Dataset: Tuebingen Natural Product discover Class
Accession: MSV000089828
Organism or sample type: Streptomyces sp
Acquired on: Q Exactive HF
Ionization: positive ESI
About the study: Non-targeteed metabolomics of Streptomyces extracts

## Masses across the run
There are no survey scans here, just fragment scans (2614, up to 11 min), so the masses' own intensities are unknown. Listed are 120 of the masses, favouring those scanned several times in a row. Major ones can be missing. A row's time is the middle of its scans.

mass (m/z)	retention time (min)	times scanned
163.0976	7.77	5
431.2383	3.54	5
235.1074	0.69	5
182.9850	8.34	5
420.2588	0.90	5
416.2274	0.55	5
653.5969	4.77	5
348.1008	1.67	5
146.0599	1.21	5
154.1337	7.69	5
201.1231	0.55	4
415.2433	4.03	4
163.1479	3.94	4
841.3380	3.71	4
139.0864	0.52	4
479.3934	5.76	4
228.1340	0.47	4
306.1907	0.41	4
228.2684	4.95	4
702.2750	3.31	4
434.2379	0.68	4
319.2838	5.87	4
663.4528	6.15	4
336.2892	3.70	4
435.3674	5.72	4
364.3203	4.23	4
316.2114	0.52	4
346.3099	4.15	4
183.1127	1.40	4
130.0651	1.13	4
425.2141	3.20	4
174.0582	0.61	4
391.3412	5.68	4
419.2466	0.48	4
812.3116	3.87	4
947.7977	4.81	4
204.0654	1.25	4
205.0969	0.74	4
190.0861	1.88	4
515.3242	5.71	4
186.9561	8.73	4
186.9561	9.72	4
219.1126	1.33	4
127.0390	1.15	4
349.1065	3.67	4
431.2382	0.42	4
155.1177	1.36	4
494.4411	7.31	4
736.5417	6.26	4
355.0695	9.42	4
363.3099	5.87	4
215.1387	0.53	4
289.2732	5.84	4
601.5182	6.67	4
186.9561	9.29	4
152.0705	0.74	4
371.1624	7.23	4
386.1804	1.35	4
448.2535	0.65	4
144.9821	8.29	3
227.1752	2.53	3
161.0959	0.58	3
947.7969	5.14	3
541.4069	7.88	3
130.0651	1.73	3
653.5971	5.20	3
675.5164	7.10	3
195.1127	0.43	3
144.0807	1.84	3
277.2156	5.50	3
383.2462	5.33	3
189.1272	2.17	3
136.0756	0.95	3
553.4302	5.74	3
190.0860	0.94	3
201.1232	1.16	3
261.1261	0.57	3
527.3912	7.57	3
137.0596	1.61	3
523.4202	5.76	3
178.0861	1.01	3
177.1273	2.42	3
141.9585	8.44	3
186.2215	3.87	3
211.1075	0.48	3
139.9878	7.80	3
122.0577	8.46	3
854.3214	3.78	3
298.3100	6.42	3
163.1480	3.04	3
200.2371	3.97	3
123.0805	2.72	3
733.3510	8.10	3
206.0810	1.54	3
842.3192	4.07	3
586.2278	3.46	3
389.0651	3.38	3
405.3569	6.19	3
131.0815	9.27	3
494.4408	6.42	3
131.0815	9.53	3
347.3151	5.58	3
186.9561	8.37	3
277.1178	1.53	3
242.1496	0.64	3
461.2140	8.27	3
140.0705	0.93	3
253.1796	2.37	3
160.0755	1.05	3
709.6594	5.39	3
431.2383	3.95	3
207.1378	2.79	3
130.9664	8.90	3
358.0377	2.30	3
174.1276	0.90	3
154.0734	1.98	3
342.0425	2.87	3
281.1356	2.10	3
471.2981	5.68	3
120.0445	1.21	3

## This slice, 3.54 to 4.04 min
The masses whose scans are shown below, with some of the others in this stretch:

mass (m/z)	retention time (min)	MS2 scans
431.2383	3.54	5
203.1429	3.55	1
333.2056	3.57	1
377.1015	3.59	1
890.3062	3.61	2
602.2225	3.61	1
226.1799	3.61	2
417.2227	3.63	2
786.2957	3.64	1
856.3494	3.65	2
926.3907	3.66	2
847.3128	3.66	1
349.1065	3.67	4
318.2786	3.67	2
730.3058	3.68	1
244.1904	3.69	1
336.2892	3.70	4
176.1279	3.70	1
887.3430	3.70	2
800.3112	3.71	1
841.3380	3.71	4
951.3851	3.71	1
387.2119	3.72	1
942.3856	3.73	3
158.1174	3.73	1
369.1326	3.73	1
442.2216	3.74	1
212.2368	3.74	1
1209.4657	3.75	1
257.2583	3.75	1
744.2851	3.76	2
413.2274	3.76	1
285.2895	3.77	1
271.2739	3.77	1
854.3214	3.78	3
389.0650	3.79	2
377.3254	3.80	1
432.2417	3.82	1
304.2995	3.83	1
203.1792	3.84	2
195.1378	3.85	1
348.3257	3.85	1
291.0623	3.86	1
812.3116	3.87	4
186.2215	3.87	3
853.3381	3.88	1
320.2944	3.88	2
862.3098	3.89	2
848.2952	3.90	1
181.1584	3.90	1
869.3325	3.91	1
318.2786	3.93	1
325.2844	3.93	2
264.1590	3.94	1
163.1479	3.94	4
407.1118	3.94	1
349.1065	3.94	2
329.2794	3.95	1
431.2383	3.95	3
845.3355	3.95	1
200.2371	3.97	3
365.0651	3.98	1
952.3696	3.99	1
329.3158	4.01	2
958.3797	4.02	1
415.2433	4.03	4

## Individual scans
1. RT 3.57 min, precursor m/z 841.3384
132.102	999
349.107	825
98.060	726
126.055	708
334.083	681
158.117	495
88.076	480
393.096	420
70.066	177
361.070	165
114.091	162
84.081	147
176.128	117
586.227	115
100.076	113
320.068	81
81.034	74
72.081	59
Likely formula C42H52N2O16 ([M+H]+, ion C42H53N2O16+). Confidence 0.99. Class: Anthracyclines.
Peak formulas, by exact mass:
  70.066 C4H8N+
  72.081 C4H10N+
  81.034 C5H5O+
  84.081 C5H10N+
  88.076 C4H10NO+
  98.060 C5H8NO+
  100.076 C5H10NO+
  114.091 C6H12NO+
  126.055 C6H8NO2+
  132.102 C6H14NO2+
  158.117 C8H16NO2+
  176.128 C8H18NO3+
  334.083 C20H14O5+•
  349.107 C21H17O5+
  361.070 C21H13O6+
  393.096 C22H17O7+
  586.227 C30H36NO11+
Ranked candidates for C42H52N2O16 [M+H]+:
  44% CCC1(O)CC(OC2CC(N(C)C)C(OC3CC(O)C(OC4OC(C)C(=O)C=C4N)C(C)O3)C(C)O2)c2c(cc3c(c2O)C(=O)c2c(O)ccc(O)c2C3=O)C1C(=O)OC
  11% 11-Hydroxy-aclacinomycin X, CCC1(O)CC(OC2CC(N(C)C)C(OC3CC(O)C(OC4OC(C)C(=O)C=C4N)C(C)O3)C(C)O2)c2c(O)c3c(c(O)c2C1C(=O)OC)C(=O)c1cccc(O)c1C3=O
  45% not listed

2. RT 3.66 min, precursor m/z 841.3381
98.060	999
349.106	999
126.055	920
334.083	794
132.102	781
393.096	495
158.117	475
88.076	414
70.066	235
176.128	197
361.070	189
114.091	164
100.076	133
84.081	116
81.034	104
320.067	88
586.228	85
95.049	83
Likely formula C42H52N2O16 ([M+H]+, ion C42H53N2O16+). Confidence 0.99. Class: Anthracyclines.
Peak formulas, by exact mass:
  70.066 C4H8N+
  81.034 C5H5O+
  84.081 C5H10N+
  88.076 C4H10NO+
  95.049 C6H7O+
  98.060 C5H8NO+
  100.076 C5H10NO+
  114.091 C6H12NO+
  126.055 C6H8NO2+
  132.102 C6H14NO2+
  158.117 C8H16NO2+
  176.128 C8H18NO3+
  586.228 C30H36NO11+
Ranked candidates for C42H52N2O16 [M+H]+:
  44% CCC1(O)CC(OC2CC(N(C)C)C(OC3CC(O)C(OC4OC(C)C(=O)C=C4N)C(C)O3)C(C)O2)c2c(cc3c(c2O)C(=O)c2c(O)ccc(O)c2C3=O)C1C(=O)OC
  11% 11-Hydroxy-aclacinomycin X, CCC1(O)CC(OC2CC(N(C)C)C(OC3CC(O)C(OC4OC(C)C(=O)C=C4N)C(C)O3)C(C)O2)c2c(O)c3c(c(O)c2C1C(=O)OC)C(=O)c1cccc(O)c1C3=O
  45% not listed

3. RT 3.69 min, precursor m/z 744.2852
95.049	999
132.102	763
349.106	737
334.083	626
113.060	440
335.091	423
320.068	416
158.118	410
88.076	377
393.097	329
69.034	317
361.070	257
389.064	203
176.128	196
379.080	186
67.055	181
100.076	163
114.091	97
The ion is C37H46NO15+. Confidence 0.98. Class: Anthracyclines.
Peak formulas, by exact mass:
  67.055 C5H7+
  69.034 C4H5O+
  88.076 C4H10NO+
  95.049 C6H7O+
  100.076 C5H10NO+
  113.060 C6H9O2+
  114.091 C6H12NO+
  132.102 C6H14NO2+
  158.118 C8H16NO2+
  176.128 C8H18NO3+
  320.068 C19H12O5+•
  334.083 C20H14O5+•
  335.091 C20H15O5+
  393.097 C22H17O7+

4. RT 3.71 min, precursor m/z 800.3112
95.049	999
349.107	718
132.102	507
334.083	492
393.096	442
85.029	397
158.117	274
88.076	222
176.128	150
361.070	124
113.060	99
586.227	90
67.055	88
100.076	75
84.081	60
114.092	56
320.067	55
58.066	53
Likely formula C40H49NO16 ([M+H]+, ion C40H50NO16+). Confidence 0.99. Class: Anthracyclines.
Peak formulas, by exact mass:
  58.066 C3H8N+
  67.055 C5H7+
  84.081 C5H10N+
  85.029 C4H5O2+
  88.076 C4H10NO+
  95.049 C6H7O+
  100.076 C5H10NO+
  113.060 C6H9O2+
  114.092 C6H12NO+
  132.102 C6H14NO2+
  158.117 C8H16NO2+
  176.128 C8H18NO3+
  334.083 C20H14O5+•
  349.107 C21H17O5+
  361.070 C21H13O6+
  393.096 C22H17O7+
  586.227 C30H36NO11+

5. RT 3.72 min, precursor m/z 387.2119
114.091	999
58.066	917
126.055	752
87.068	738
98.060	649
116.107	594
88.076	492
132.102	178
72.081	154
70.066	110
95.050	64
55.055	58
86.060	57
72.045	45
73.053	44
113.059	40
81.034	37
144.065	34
Low-mass fragments fit 132.102 C6H14NO2+, 126.055 C6H8NO2+, 116.107 C6H14NO+, 114.091 C6H12NO+, 98.060 C5H8NO+, 95.050 C6H7O+, 88.076 C4H10NO+, 86.060 C4H8NO+, 72.081 C4H10N+, 70.066 C4H8N+. Formula: undetermined. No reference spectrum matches.

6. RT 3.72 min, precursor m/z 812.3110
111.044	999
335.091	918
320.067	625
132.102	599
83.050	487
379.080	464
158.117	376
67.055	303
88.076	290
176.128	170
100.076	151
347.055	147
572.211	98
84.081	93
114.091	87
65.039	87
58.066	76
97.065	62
Likely formula C41H49NO16 ([M+H]+, ion C41H50NO16+). Confidence 0.99.
Peak formulas, by exact mass:
  58.066 C3H8N+
  65.039 C5H5+
  67.055 C5H7+
  83.050 C5H7O+
  84.081 C5H10N+
  88.076 C4H10NO+
  97.065 C6H9O+
  100.076 C5H10NO+
  111.044 C6H7O2+
  114.091 C6H12NO+
  132.102 C6H14NO2+
  158.117 C8H16NO2+
  176.128 C8H18NO3+
  320.067 C19H12O5+•
  347.055 C20H11O6+
Ranked candidates for C41H49NO16 [M+H]+:
  43% 1-Hydroxyauramycin B, COC(=O)C1c2cc3c(c(O)c2C(OC2CC(N(C)C)C(OC4CC5OC6CC(=O)C(C)OC6OC5C(C)O4)C(C)O2)CC1(C)O)C(=O)c1c(O)ccc(O)c1C3=O
  5% COC(=O)C1c2c(O)c3c(c(O)c2C(OC2CC(N(C)C)C(OC4CC5OC6CC(=O)C(C)OC6OC5C(C)O4)C(C)O2)CC1(C)O)C(=O)c1c(O)cccc1C3=O
  52% not listed

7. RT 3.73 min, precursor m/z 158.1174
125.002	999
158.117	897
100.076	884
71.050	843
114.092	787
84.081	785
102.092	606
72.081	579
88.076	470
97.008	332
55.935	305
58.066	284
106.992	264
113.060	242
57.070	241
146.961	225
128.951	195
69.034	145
The ion is C8H16NO2+. Possibly formed in the source. Confidence 0.95.
Peak formulas, by exact mass:
  57.070 C4H9+ loss of C4H7NO2
  58.066 C3H8N+ loss of C5H8O2
  69.034 C4H5O+ loss of C4H11NO
  71.050 C4H7O+ loss of C4H9NO
  72.081 C4H10N+ loss of C4H6O2
  84.081 C5H10N+ loss of C3H6O2
  88.076 C4H10NO+ loss of C4H6O
  100.076 C5H10NO+ loss of C3H6O
  102.092 C5H12NO+ loss of C3H4O
  113.060 C6H9O2+ loss of C2H7N
  114.092 C6H12NO+ loss of C2H4O
  158.117 C8H16NO2+ (precursor)

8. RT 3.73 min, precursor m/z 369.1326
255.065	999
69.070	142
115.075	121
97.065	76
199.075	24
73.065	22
Likely formula C21H20O6 ([M+H]+, ion C21H21O6+). Confidence 0.98. Class: Isoflavonoids.
Peak formulas, by exact mass:
  69.070 C5H9+
  97.065 C6H9O+
  115.075 C6H11O2+
  255.065 C15H11O4+ loss of C6H10O2
Ranked candidates for C21H20O6 [M+H]+:
  38% 6-[3-(4-hydroxyphenyl)-4-oxochromen-7-yl]oxyhexanoic acid, O=C(O)CCCCCOc1ccc2c(=O)c(-c3ccc(O)cc3)coc2c1
  62% not listed

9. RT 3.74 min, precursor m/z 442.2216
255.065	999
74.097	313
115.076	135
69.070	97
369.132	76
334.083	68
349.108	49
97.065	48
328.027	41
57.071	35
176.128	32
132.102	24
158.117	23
Tentative composition C25H32NO6+. Confidence 0.79.
Peak formulas, by exact mass:
  69.070 C5H9+
  97.065 C6H9O+
  115.076 C6H11O2+
  255.065 C15H11O4+ loss of C10H21NO2

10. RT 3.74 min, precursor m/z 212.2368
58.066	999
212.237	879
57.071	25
The ion is C14H30N+. Confidence 1.00.
Peak formulas, by exact mass:
  58.066 C3H8N+ loss of C11H22
  212.237 C14H30N+ (precursor)

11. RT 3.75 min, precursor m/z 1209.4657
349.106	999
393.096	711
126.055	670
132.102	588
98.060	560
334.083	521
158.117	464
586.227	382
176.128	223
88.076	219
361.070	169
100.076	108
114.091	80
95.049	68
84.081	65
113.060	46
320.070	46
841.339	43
Low-mass fragments fit 158.117 C8H16NO2+, 132.102 C6H14NO2+, 126.055 C6H8NO2+, 114.091 C6H12NO+, 100.076 C5H10NO+, 98.060 C5H8NO+, 95.049 C6H7O+, 88.076 C4H10NO+, 84.081 C5H10N+. Formula: undetermined. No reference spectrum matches.

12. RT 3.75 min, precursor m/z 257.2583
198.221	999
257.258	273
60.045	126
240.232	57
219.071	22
Likely formula C15H32N2O ([M+H]+, ion C15H33N2O+). Confidence 0.94.
Peak formulas, by exact mass:
  60.045 C2H6NO+ loss of C13H27N
  198.221 C13H28N+ loss of C2H5NO
  240.232 C15H30NO+ loss of NH3
  257.258 C15H33N2O+ (precursor)

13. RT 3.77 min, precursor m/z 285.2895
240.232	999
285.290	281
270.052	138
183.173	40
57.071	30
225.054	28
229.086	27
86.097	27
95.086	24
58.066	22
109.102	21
[M+H]+ of C17H36N2O; probably N-[3-(Dimethylamino)propyl]dodecanamide, CCCCCCCCCCCC(=O)NCCCN(C)C or a near isomer. Confidence 0.86. Class: Fatty Acyls.
Peak formulas, by exact mass:
  240.232 C15H30NO+ loss of C2H7N
  285.290 C17H37N2O+ (precursor)

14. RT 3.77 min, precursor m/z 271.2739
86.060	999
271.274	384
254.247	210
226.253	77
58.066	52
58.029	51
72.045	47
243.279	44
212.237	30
The ion is C16H35N2O+. Confidence 0.99.
Peak formulas, by exact mass:
  58.029 C2H4NO+
  58.066 C3H8N+
  72.045 C3H6NO+ loss of C13H29N
  86.060 C4H8NO+ loss of C12H27N
  226.253 C15H32N+ loss of CH3NO
  243.279 C15H35N2+ loss of CO
  254.247 C16H32NO+ loss of NH3
  271.274 C16H35N2O+ (precursor)

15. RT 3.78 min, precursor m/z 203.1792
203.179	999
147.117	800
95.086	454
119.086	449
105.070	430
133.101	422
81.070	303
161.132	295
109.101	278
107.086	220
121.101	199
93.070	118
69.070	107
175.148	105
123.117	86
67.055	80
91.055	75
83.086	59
The ion is C15H23+. Confidence 1.00.
Peak formulas, by exact mass:
  67.055 C5H7+ loss of C10H16
  69.070 C5H9+ loss of C10H14
  81.070 C6H9+ loss of C9H14
  83.086 C6H11+ loss of C9H12
  91.055 C7H7+ loss of C8H16
  93.070 C7H9+ loss of C8H14
  95.086 C7H11+ loss of C8H12
  105.070 C8H9+ loss of C7H14
  107.086 C8H11+ loss of C7H12
  109.101 C8H13+ loss of C7H10
  119.086 C9H11+ loss of C6H12
  121.101 C9H13+ loss of C6H10
  123.117 C9H15+ loss of C6H8
  133.101 C10H13+ loss of C5H10
  147.117 C11H15+ loss of C4H8
  161.132 C12H17+ loss of C3H6
  175.148 C13H19+ loss of C2H4
  203.179 C15H23+ (precursor)

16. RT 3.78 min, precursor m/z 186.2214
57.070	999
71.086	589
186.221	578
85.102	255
The ion is C12H28N+. Confidence 1.00. Class: Organonitrogen compounds.
Peak formulas, by exact mass:
  57.070 C4H9+ loss of C8H19N
  71.086 C5H11+ loss of C7H17N
  85.102 C6H13+ loss of C6H15N
  186.221 C12H28N+ (precursor)

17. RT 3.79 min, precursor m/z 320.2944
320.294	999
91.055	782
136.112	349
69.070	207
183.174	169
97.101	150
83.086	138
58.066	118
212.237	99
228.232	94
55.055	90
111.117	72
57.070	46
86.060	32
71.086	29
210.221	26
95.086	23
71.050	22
The ion is C21H38NO+. Confidence 1.00. Class: Benzene and substituted derivatives.
Peak formulas, by exact mass:
  55.055 C4H7+
  57.070 C4H9+
  58.066 C3H8N+
  69.070 C5H9+
  83.086 C6H11+
  86.060 C4H8NO+
  91.055 C7H7+
  97.101 C7H13+
  111.117 C8H15+
  136.112 C9H14N+ loss of C12H24O
  183.174 C12H23O+ loss of C9H15N
  212.237 C14H30N+ loss of C7H8O
  228.232 C14H30NO+ loss of C7H8
  320.294 C21H38NO+ (precursor)

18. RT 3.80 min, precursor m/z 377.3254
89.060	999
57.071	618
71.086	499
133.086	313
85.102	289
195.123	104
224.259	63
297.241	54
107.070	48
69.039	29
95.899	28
Tentatively 2-[2-[2-(2-tridecoxyethoxy)ethoxy]ethoxy]ethanol, CCCCCCCCCCCCCOCCOCCOCCOCCO or a related isomer (C21H44O5, [M+H]+). Confidence 0.58. Class: Organooxygen compounds.
Peak formulas, by exact mass:
  57.071 C4H9+
  71.086 C5H11+
  85.102 C6H13+
  107.070 C4H11O3+
  195.123 C8H19O5+ loss of C13H26

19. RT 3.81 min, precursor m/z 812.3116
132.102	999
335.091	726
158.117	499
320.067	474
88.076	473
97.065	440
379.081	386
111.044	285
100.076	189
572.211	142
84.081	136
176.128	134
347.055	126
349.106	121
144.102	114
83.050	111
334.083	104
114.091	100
Likely formula C41H49NO16 ([M+H]+, ion C41H50NO16+). Confidence 0.99. Class: Anthracyclines.
Peak formulas, by exact mass:
  83.050 C5H7O+
  84.081 C5H10N+
  88.076 C4H10NO+
  97.065 C6H9O+
  100.076 C5H10NO+
  111.044 C6H7O2+
  114.091 C6H12NO+
  132.102 C6H14NO2+
  144.102 C7H14NO2+
  158.117 C8H16NO2+
  176.128 C8H18NO3+
  320.067 C19H12O5+•
  335.091 C20H15O5+
  347.055 C20H11O6+
  349.106 C21H17O5+
  379.081 C21H15O7+
  572.211 C26H36O14+•
Ranked candidates for C41H49NO16 [M+H]+:
  43% 1-Hydroxyauramycin B, COC(=O)C1c2cc3c(c(O)c2C(OC2CC(N(C)C)C(OC4CC5OC6CC(=O)C(C)OC6OC5C(C)O4)C(C)O2)CC1(C)O)C(=O)c1c(O)ccc(O)c1C3=O
  5% COC(=O)C1c2c(O)c3c(c(O)c2C(OC2CC(N(C)C)C(OC4CC5OC6CC(=O)C(C)OC6OC5C(C)O4)C(C)O2)CC1(C)O)C(=O)c1c(O)cccc1C3=O
  52% not listed

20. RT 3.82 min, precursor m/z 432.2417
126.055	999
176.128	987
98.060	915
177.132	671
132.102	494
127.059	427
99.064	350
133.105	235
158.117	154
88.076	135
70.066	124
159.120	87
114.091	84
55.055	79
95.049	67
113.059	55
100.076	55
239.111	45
Low-mass fragments fit 158.117 C8H16NO2+, 132.102 C6H14NO2+, 126.055 C6H8NO2+, 114.091 C6H12NO+, 113.059 C6H9O2+, 100.076 C5H10NO+, 98.060 C5H8NO+, 95.049 C6H7O+, 88.076 C4H10NO+, 70.066 C4H8N+. Formula candidates: C21H38NO6S+ 0.37. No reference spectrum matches.

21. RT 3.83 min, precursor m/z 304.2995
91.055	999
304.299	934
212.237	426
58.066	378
Benzododecinium, CCCCCCCCCCCC[N+](C)(C)Cc1ccccc1 or a close isomer (C21H38N, [M]+). Confidence 0.97. Class: Benzene and substituted derivatives.
Peak formulas, by exact mass:
  58.066 C3H8N+
  91.055 C7H7+
  212.237 C14H30N+ loss of C7H8
  304.299 C21H38N+ (precursor)

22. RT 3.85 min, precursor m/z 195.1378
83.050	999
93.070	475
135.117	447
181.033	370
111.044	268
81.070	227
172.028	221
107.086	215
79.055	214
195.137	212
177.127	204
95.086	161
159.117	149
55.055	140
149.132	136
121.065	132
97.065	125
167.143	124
The ion is C12H19O2+. Confidence 1.00.
Peak formulas, by exact mass:
  55.055 C4H7+ loss of C8H12O2
  79.055 C6H7+ loss of C6H12O2
  81.070 C6H9+ loss of C6H10O2
  83.050 C5H7O+ loss of C7H12O
  93.070 C7H9+ loss of C5H10O2
  95.086 C7H11+ loss of C5H8O2
  97.065 C6H9O+ loss of C6H10O
  107.086 C8H11+ loss of C4H8O2
  111.044 C6H7O2+ loss of C6H12
  121.065 C8H9O+ loss of C4H10O
  135.117 C10H15+ loss of C2H4O2
  149.132 C11H17+ loss of CH2O2
  159.117 C12H15+ loss of 2 H2O
  167.143 C11H19O+ loss of CO
  177.127 C12H17O+ loss of H2O
  195.137 C12H19O2+ (precursor)

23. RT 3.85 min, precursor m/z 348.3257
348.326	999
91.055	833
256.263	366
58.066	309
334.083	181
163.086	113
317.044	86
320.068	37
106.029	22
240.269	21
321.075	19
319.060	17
Likely formula C23H42NO ([M]+, ion C23H42NO+). Confidence 0.91. Class: Benzene and substituted derivatives.
Peak formulas, by exact mass:
  58.066 C3H8N+
  91.055 C7H7+
  256.263 C16H34NO+ loss of C7H8
  348.326 C23H42NO+ (precursor)
Ranked candidates for C23H42NO [M]+:
  18% C[N+](C)(CCCCCCCCCCCCCCO)Cc1ccccc1 (in silico)
  82% not listed

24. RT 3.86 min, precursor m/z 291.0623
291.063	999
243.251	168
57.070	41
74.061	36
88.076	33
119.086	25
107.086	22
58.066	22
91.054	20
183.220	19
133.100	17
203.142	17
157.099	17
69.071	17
Tentative composition C16H12NaO4+.

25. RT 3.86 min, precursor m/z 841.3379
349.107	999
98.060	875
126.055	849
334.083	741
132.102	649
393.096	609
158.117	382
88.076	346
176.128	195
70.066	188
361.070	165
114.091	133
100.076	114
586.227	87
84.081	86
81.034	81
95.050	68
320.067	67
Likely formula C42H52N2O16 ([M+H]+, ion C42H53N2O16+). Confidence 0.99. Class: Anthracyclines.
Peak formulas, by exact mass:
  70.066 C4H8N+
  81.034 C5H5O+
  84.081 C5H10N+
  88.076 C4H10NO+
  95.050 C6H7O+
  98.060 C5H8NO+
  100.076 C5H10NO+
  114.091 C6H12NO+
  126.055 C6H8NO2+
  132.102 C6H14NO2+
  158.117 C8H16NO2+
  176.128 C8H18NO3+
  334.083 C20H14O5+•
  349.107 C21H17O5+
Ranked candidates for C42H52N2O16 [M+H]+:
  44% CCC1(O)CC(OC2CC(N(C)C)C(OC3CC(O)C(OC4OC(C)C(=O)C=C4N)C(C)O3)C(C)O2)c2c(cc3c(c2O)C(=O)c2c(O)ccc(O)c2C3=O)C1C(=O)OC
  11% 11-Hydroxy-aclacinomycin X, CCC1(O)CC(OC2CC(N(C)C)C(OC3CC(O)C(OC4OC(C)C(=O)C=C4N)C(C)O3)C(C)O2)c2c(O)c3c(c(O)c2C1C(=O)OC)C(=O)c1cccc(O)c1C3=O
  45% not listed

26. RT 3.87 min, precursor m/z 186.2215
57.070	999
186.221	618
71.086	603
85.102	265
The ion is C12H28N+. Confidence 1.00.
Peak formulas, by exact mass:
  57.070 C4H9+ loss of C8H19N
  71.086 C5H11+ loss of C7H17N
  85.102 C6H13+ loss of C6H15N
  186.221 C12H28N+ (precursor)

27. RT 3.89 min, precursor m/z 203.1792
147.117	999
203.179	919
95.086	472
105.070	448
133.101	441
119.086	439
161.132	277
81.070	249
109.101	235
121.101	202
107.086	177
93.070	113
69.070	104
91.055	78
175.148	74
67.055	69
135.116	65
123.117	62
The ion is C15H23+. Confidence 1.00.
Peak formulas, by exact mass:
  67.055 C5H7+ loss of C10H16
  69.070 C5H9+ loss of C10H14
  81.070 C6H9+ loss of C9H14
  91.055 C7H7+ loss of C8H16
  93.070 C7H9+ loss of C8H14
  95.086 C7H11+ loss of C8H12
  105.070 C8H9+ loss of C7H14
  107.086 C8H11+ loss of C7H12
  109.101 C8H13+ loss of C7H10
  119.086 C9H11+ loss of C6H12
  121.101 C9H13+ loss of C6H10
  123.117 C9H15+ loss of C6H8
  133.101 C10H13+ loss of C5H10
  135.116 C10H15+ loss of C5H8
  147.117 C11H15+ loss of C4H8
  161.132 C12H17+ loss of C3H6
  175.148 C13H19+ loss of C2H4
  203.179 C15H23+ (precursor)

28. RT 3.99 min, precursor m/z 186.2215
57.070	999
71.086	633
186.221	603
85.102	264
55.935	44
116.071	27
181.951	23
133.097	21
The ion is C12H28N+. Confidence 1.00. Class: Organonitrogen compounds.
Peak formulas, by exact mass:
  57.070 C4H9+ loss of C8H19N
  71.086 C5H11+ loss of C7H17N
  85.102 C6H13+ loss of C6H15N
  186.221 C12H28N+ (precursor)

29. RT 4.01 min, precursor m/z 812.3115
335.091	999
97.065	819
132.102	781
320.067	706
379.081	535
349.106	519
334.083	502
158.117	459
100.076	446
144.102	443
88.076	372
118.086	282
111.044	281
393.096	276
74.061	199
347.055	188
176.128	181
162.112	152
Likely formula C41H49NO16 ([M+H]+, ion C41H50NO16+). Confidence 0.98. Class: Anthracyclines.
Peak formulas, by exact mass:
  74.061 C3H8NO+
  88.076 C4H10NO+
  97.065 C6H9O+
  100.076 C5H10NO+
  111.044 C6H7O2+
  118.086 C5H12NO2+
  132.102 C6H14NO2+
  144.102 C7H14NO2+
  158.117 C8H16NO2+
  162.112 C7H16NO3+
  176.128 C8H18NO3+
  320.067 C19H12O5+•
  335.091 C20H15O5+
  347.055 C20H11O6+
  349.106 C21H17O5+
  379.081 C21H15O7+
  393.096 C22H17O7+
Ranked candidates for C41H49NO16 [M+H]+:
  43% 1-Hydroxyauramycin B, COC(=O)C1c2cc3c(c(O)c2C(OC2CC(N(C)C)C(OC4CC5OC6CC(=O)C(C)OC6OC5C(C)O4)C(C)O2)CC1(C)O)C(=O)c1c(O)ccc(O)c1C3=O
  5% COC(=O)C1c2c(O)c3c(c(O)c2C(OC2CC(N(C)C)C(OC4CC5OC6CC(=O)C(C)OC6OC5C(C)O4)C(C)O2)CC1(C)O)C(=O)c1c(O)cccc1C3=O
  52% not listed

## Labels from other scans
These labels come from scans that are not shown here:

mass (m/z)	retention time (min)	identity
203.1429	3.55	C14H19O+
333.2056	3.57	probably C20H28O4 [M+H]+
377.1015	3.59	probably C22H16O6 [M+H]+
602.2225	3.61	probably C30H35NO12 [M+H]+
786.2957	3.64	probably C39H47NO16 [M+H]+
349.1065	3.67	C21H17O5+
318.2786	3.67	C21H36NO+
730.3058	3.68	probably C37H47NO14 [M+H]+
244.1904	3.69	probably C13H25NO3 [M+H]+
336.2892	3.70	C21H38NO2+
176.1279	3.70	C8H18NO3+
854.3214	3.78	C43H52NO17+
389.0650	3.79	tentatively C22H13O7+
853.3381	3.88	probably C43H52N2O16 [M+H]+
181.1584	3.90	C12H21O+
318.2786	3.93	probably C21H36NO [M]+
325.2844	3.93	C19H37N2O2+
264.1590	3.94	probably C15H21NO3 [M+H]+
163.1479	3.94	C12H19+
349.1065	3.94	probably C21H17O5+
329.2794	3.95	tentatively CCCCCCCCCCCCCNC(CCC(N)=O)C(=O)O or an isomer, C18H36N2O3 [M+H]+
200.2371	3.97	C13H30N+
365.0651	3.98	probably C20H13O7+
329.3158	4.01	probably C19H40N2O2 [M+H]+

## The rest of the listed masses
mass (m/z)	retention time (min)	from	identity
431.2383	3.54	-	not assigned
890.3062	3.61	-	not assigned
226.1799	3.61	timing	probably [M+H-H2O]+ of the molecule that gives 244.1904 (C13H25NO3)
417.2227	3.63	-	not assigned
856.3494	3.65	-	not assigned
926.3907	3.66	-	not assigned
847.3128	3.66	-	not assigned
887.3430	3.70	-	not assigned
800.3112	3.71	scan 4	probably C40H49NO16 [M+H]+
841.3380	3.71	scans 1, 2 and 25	probably C42H52N2O16 [M+H]+
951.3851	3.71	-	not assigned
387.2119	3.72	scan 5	not assigned
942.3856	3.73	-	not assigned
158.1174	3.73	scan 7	C8H16NO2+
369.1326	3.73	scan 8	probably C21H20O6 [M+H]+
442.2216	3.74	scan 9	tentatively C25H32NO6+
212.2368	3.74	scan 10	C14H30N+
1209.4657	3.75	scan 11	not assigned
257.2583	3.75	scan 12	probably C15H32N2O [M+H]+
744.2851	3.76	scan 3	C37H46NO15+
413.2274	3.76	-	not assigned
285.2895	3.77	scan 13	likely N-[3-(Dimethylamino)propyl]dodecanamide or an isomer, C17H36N2O [M+H]+, usually a lab contaminant
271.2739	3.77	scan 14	C16H35N2O+
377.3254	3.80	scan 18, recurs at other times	tentatively 2-[2-[2-(2-tridecoxyethoxy)ethoxy]ethoxy]ethanol or an isomer, C21H44O5 [M+H]+, usually a lab contaminant (perhaps background, or a peak's tail)
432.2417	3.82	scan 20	not assigned
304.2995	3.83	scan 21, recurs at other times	Benzododecinium or an isomer, C21H38N [M]+, usually a lab contaminant (perhaps background, or a peak's tail)
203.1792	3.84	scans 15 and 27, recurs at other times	C15H23+ (perhaps background, or a peak's tail)
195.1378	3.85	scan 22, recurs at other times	C12H19O2+ (perhaps background, or a peak's tail)
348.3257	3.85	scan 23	probably C23H42NO [M]+
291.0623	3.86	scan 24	tentatively C16H12NaO4+
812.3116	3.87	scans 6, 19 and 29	probably C41H49NO16 [M+H]+
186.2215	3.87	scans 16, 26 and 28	C12H28N+
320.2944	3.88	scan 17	C21H38NO+
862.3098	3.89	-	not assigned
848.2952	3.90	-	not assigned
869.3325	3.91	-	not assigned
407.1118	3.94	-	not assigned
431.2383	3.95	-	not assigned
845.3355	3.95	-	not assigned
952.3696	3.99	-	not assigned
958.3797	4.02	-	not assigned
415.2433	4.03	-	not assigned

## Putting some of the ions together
- At 3.69 min, 2 masses probably come from one molecule, C13H25NO3: 244.1904 [M+H]+ and 226.1799 [M+H-H2O]+.